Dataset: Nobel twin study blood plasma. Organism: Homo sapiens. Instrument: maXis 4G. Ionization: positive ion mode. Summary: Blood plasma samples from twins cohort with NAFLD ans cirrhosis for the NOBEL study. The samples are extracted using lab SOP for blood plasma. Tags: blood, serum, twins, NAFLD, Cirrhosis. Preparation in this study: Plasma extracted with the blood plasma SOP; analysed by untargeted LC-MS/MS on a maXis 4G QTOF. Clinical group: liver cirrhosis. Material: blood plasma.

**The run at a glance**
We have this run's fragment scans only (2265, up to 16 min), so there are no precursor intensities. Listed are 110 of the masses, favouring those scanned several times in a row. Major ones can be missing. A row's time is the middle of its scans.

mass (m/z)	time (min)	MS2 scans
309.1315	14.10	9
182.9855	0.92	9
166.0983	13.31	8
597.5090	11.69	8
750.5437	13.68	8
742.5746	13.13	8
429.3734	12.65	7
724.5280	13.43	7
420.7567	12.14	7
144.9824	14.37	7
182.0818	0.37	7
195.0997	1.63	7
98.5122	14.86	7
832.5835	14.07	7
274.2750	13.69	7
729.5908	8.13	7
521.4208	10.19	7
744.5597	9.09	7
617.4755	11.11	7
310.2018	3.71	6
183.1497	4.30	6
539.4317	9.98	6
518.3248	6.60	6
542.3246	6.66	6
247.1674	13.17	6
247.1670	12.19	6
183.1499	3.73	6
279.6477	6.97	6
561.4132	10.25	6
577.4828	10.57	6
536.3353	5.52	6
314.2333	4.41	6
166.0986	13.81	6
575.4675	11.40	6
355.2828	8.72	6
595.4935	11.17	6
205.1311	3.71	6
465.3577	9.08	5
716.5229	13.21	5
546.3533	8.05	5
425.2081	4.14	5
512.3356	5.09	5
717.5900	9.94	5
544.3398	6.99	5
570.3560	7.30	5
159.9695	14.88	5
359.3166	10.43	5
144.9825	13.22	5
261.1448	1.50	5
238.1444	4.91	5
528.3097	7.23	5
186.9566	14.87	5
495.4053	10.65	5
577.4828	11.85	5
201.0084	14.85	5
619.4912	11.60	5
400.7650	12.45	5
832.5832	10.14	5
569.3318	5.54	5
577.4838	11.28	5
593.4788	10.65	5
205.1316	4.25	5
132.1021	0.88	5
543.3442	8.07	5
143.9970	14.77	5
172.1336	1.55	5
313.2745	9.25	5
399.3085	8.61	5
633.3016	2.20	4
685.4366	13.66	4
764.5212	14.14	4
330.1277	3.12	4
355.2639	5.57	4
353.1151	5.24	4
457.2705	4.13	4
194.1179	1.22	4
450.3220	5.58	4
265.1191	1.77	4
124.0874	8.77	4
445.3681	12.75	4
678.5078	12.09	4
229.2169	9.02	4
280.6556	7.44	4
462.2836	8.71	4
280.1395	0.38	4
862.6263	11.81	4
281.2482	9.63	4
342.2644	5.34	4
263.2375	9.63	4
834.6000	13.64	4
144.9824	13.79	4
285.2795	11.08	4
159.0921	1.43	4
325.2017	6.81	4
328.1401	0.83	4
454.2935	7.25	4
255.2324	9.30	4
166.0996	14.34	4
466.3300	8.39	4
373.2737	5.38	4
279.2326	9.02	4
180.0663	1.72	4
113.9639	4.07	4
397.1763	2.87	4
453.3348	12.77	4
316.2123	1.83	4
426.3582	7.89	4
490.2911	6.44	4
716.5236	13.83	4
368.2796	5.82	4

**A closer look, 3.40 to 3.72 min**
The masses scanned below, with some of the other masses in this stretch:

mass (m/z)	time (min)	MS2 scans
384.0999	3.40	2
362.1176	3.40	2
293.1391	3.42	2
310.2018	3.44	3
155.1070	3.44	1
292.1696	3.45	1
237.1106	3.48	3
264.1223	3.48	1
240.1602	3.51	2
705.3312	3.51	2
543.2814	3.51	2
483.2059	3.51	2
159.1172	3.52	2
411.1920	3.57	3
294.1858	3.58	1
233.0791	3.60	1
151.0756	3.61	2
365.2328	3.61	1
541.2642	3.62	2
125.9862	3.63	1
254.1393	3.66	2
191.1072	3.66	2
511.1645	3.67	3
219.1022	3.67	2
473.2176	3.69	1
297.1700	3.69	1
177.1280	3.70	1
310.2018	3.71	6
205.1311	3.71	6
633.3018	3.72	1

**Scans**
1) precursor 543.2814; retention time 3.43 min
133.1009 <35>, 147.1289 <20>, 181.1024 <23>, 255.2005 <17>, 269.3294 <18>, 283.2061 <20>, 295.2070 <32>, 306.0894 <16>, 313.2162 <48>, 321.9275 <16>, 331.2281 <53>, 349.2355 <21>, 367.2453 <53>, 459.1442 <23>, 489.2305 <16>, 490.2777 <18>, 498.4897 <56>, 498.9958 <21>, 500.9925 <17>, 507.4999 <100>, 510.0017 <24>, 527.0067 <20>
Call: Ion C27H43O11+, likely [M+H]+ of C27H42O11; structure open. Some main peaks are unassigned, so the spectrum may be mixed.

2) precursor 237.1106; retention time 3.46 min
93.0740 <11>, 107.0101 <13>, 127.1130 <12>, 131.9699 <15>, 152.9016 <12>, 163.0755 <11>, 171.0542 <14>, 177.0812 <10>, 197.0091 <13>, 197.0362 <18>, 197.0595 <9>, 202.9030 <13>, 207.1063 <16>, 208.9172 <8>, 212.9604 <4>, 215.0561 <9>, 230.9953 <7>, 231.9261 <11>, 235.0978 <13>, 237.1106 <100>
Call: Ion formula probably C11H18NaO4+. A better scan would help confirm this. Some main peaks are unassigned, so the spectrum may be mixed.

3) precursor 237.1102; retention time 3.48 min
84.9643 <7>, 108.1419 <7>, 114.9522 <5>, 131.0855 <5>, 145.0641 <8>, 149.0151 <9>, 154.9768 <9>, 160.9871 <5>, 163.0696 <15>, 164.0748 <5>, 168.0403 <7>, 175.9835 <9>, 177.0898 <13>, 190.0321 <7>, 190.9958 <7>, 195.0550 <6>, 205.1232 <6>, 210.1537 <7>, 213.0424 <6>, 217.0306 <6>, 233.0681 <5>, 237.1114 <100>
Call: Ion formula probably C11H18NaO4+. A better scan would help confirm this.

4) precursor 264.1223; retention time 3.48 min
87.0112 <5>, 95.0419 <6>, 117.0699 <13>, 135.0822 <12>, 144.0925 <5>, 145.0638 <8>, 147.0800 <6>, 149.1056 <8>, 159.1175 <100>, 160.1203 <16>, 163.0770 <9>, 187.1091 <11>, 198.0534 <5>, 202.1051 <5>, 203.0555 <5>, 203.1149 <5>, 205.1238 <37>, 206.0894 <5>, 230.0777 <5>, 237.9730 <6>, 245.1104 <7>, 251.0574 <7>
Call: Ion formula probably C14H18NO4+. Possibly formed in the source. (p = 0.59).
Annotated peaks: 117.0699 C9H9+; 147.0800 C10H11O+; 159.1175 C12H15+

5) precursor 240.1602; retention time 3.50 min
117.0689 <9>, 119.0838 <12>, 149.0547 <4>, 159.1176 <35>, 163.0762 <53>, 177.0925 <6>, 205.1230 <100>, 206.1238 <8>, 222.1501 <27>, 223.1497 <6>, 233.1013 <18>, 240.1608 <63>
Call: Ion formula probably C13H22NO3+. A better scan would help confirm this. (p = 0.83).
Annotated peaks: 159.1176 C12H15+; 163.0762 C10H11O2+; 205.1230 C13H17O2+; 222.1501 C13H20NO2+; 240.1608 precursor

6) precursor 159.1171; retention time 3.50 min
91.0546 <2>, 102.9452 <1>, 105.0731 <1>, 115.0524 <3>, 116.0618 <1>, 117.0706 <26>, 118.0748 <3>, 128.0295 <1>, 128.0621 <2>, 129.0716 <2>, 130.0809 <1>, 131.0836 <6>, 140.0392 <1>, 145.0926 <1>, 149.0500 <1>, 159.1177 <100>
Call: Ion formula probably C12H15+. A better scan would help confirm this. (p = 0.78).
Annotated peaks: 91.0546 C7H7+; 117.0706 C9H9+; 159.1177 precursor

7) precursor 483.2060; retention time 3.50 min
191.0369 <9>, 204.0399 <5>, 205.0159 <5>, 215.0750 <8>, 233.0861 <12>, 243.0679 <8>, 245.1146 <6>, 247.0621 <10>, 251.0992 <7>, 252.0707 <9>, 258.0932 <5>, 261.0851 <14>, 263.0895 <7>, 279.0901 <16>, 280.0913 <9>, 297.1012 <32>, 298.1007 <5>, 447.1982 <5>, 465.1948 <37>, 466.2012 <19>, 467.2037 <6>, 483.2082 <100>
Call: Losses from the precursor: H2O to 465.1948.

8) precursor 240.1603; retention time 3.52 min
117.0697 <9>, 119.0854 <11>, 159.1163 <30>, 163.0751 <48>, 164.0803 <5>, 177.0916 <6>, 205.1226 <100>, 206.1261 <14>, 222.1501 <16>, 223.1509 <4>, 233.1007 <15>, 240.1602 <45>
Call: Composition C13H22NO3+; not identified further. (p = 1.00).
Annotated peaks: 117.0697 C9H9+; 119.0854 C9H11+; 159.1163 C12H15+; 163.0751 C10H11O2+; 177.0916 C11H13O2+; 205.1226 C13H17O2+; 222.1501 C13H20NO2+; 240.1602 precursor

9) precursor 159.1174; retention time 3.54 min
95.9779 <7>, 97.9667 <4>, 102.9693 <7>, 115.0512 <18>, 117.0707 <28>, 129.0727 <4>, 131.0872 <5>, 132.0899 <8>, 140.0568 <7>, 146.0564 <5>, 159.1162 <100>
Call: Ion formula probably C12H15+.

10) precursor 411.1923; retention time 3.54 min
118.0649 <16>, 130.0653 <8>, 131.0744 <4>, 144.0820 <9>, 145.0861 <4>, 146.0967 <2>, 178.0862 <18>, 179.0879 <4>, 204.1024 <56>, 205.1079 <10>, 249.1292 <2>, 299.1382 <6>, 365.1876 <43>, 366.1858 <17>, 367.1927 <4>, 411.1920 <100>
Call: Ion C23H27N2O5+, likely [M+H]+ of C23H26N2O5; structure open. (p = 0.97).
Annotated peaks: 118.0649 C8H8N+; 130.0653 C9H8N+; 144.0820 C10H10N+; 146.0967 C10H12N+; 178.0862 C10H12NO2+; 204.1024 C12H14NO2+; 299.1382 C17H19N2O3+; 365.1876 C22H25N2O3+; 411.1920 precursor
Candidates for C23H26N2O5 [M+H]+, with the chance of each: COC(=O)CN1C(=O)C(NC(CCc2ccccc2)C(=O)O)CCc2ccccc21 (in silico) (20%); O=C(O)CN1C(=O)C(NC(CCc2ccccc2)C(=O)O)CCCc2ccccc21 (7%); something else (73%)

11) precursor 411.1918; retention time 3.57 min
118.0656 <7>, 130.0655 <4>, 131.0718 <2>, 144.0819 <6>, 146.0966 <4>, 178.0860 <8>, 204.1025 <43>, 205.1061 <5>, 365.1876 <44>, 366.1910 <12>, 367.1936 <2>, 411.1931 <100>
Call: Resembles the [M+H]+ spectrum of Benazeprilat (O=C(O)CN1C(=O)C(NC(CCc2ccccc2)C(=O)O)CCc2ccccc21, m/z 397.1758); the precursor differs by +CH2. Ion C23H27N2O5+, neutral C23H26N2O5. Reads as one more CH2 (methylated form or homolog). The link is tentative.
Annotated peaks: 118.0656 C8H8N+; 130.0655 C9H8N+; 144.0819 C10H10N+; 146.0966 C10H12N+; 178.0860 C10H12NO2+; 204.1025 C12H14NO2+; 365.1876 C22H25N2O3+; 411.1931 precursor

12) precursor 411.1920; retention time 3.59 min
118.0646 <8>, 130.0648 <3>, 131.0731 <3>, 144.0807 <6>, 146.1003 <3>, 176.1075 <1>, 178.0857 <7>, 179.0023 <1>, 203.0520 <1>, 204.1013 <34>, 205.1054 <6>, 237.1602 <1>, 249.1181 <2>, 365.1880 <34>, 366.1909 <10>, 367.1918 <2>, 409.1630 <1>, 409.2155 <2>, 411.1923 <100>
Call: Ion C23H27N2O5+, likely [M+H]+ of C23H26N2O5; structure open. (p = 0.97).
Annotated peaks: 118.0646 C8H8N+; 130.0648 C9H8N+; 144.0807 C10H10N+; 178.0857 C10H12NO2+; 204.1013 C12H14NO2+; 365.1880 C22H25N2O3+; 411.1923 precursor
Candidates for C23H26N2O5 [M+H]+, with the chance of each: COC(=O)CN1C(=O)C(NC(CCc2ccccc2)C(=O)O)CCc2ccccc21 (in silico) (20%); O=C(O)CN1C(=O)C(NC(CCc2ccccc2)C(=O)O)CCCc2ccccc21 (7%); something else (73%)

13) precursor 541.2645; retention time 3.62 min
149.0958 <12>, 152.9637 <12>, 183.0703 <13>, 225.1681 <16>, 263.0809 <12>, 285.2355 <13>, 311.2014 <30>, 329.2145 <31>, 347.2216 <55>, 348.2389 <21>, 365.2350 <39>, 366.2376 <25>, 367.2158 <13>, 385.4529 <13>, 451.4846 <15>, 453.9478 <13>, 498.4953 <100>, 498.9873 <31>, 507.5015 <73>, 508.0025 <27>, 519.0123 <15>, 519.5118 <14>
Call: Ion formula probably C27H41O11+. Some main peaks are unassigned, so the spectrum may be mixed.

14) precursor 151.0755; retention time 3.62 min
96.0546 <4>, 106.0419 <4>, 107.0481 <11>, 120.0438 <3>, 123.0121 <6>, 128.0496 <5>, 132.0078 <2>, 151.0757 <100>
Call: Ion C9H11O2+, likely [M+H]+ of C9H10O2; structure open.

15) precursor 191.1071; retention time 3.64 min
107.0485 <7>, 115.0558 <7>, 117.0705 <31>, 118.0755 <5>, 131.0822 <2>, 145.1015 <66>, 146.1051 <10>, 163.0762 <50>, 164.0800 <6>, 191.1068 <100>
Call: Composition C12H15O2+; not identified further. Possibly formed in the source. (p = 1.00).
Annotated peaks: 107.0485 C7H7O+; 117.0705 C9H9+; 145.1015 C11H13+; 163.0762 C10H11O2+; 191.1068 precursor

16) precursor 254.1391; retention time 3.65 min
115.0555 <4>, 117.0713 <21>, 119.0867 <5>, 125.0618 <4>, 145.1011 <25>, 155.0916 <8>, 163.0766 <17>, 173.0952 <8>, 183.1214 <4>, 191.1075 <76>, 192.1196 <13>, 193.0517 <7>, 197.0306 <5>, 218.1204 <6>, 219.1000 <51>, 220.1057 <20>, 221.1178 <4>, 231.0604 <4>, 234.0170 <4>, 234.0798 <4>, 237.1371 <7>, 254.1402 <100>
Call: Ion formula probably C13H20NO4+.

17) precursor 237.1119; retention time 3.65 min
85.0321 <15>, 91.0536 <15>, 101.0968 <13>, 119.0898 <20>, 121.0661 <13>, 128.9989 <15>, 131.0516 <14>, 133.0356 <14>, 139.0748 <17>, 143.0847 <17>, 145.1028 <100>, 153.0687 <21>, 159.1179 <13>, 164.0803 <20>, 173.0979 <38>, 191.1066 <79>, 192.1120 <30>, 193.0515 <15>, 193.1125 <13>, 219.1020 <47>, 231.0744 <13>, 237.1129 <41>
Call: Composition C13H17O4+; not identified further. Some main peaks are unassigned, so the spectrum may be mixed.

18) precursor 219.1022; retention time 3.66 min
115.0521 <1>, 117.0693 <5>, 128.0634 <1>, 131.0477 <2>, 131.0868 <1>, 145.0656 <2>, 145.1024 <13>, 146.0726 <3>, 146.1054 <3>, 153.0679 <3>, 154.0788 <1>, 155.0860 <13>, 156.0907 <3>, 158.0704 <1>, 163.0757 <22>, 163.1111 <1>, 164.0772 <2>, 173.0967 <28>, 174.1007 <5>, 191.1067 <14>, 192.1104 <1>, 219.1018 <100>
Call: Composition C13H15O3+; not identified further. (p = 1.00).
Annotated peaks: 117.0693 C9H9+; 145.0656 C10H9O+; 145.1024 C11H13+; 155.0860 C12H11+; 163.0757 C10H11O2+; 163.1111 C11H15O+; 173.0967 C12H13O+; 191.1067 C12H15O2+; 219.1018 precursor

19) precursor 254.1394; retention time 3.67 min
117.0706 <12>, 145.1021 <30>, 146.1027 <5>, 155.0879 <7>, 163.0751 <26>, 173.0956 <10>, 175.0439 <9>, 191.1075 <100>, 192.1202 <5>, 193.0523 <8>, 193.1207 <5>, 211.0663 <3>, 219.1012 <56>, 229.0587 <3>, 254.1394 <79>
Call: [M+NH4]+ of C13H16O4; best candidate, uncertain: Ibuprofen carboxy acid, CC(Cc1ccc(C(C)C(=O)O)cc1)C(=O)O. (p = 0.57). Likely class: Phenylpropanoic acids.
Annotated peaks: 117.0706 C9H9+; 145.1021 C11H13+; 163.0751 C10H11O2+; 173.0956 C12H13O+; 191.1075 C12H15O2+; 219.1012 C13H15O3+; 254.1394 precursor
Candidates for C13H16O4 [M+NH4]+, with the chance of each: Ibuprofen carboxy acid, CC(Cc1ccc(C(C)C(=O)O)cc1)C(=O)O (57%); something else (43%)

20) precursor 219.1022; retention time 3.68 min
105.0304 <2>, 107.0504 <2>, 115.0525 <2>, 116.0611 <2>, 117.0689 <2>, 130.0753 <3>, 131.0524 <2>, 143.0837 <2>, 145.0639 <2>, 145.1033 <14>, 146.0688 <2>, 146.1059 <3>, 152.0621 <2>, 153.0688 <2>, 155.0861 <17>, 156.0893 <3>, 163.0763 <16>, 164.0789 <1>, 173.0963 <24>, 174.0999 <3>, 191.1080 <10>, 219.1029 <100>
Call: Comes out with scan 19, and the two masses fit one molecule, C13H16O4, as [M+NH4]+ there and [M+H-H2O]+ here. The ion is then C13H15O3+.
Annotated peaks: 155.0861 C12H11+; 163.0763 C10H11O2+; 173.0963 C12H13O+; 219.1029 precursor

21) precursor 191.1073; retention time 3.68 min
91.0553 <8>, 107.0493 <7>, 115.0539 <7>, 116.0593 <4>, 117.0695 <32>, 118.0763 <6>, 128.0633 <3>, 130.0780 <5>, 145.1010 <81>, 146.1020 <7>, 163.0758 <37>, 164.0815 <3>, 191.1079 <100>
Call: Composition C12H15O2+; not identified further. Possibly formed in the source. (p = 1.00).
Annotated peaks: 91.0553 C7H7+; 107.0493 C7H7O+; 115.0539 C9H7+; 117.0695 C9H9+; 145.1010 C11H13+; 163.0758 C10H11O2+; 191.1079 precursor

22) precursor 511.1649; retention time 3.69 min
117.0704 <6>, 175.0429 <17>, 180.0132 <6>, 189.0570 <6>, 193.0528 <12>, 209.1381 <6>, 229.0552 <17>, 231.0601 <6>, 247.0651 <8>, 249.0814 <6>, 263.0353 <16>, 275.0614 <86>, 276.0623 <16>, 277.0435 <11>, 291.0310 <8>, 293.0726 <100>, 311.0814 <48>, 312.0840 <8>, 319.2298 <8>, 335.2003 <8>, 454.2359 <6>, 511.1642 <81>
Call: By mass alone: 117.0704 C9H9+. Formula candidates: C25H27N4O6S+, score 0.12.

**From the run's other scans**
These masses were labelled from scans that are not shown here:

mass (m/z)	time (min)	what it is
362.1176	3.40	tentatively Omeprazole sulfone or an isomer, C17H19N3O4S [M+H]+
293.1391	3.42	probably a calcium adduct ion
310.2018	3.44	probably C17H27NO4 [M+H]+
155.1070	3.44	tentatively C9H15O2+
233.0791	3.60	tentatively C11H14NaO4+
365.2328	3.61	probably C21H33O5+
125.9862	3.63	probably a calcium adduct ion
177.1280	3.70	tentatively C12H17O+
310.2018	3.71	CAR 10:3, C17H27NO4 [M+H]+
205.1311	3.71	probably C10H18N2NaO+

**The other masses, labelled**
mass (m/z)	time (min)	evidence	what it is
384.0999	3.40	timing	probably [M+Na]+ of the molecule that gives 362.1176 (tentatively Omeprazole sulfone or an isomer)
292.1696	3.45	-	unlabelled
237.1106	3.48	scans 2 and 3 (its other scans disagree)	tentatively C11H18NaO4+ (the spectrum may be mixed)
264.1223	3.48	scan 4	tentatively C14H18NO4+
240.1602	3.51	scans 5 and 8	tentatively C13H22NO3+
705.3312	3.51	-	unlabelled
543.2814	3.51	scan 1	probably C27H42O11 [M+H]+ (the spectrum may be mixed)
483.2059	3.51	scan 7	unlabelled
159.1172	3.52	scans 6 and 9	tentatively C12H15+
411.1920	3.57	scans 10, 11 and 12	probably C23H26N2O5 [M+H]+
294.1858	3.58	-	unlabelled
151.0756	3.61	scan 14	probably C9H10O2 [M+H]+
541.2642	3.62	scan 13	tentatively C27H41O11+ (the spectrum may be mixed)
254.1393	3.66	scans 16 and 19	tentatively Ibuprofen carboxy acid, C13H16O4 [M+NH4]+
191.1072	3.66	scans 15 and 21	C12H15O2+
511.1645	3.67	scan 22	unlabelled
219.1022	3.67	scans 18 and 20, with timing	probably [M+H-H2O]+ of the molecule that gives 254.1393 (tentatively Ibuprofen carboxy acid)
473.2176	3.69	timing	probably [2M+H]+ of the molecule that gives 254.1393 (tentatively Ibuprofen carboxy acid)
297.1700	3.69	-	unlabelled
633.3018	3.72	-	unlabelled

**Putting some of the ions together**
- At 3.40 min, 2 masses probably come from one molecule, tentatively Omeprazole sulfone or an isomer (C17H19N3O4S): 362.1176 [M+H]+ and 384.0999 [M+Na]+.
- At 3.66 min, 3 masses probably come from one molecule, tentatively Ibuprofen carboxy acid (C13H16O4): 254.1393 [M+NH4]+, 219.1022 [M+H-H2O]+ and 473.2176 [2M+H]+.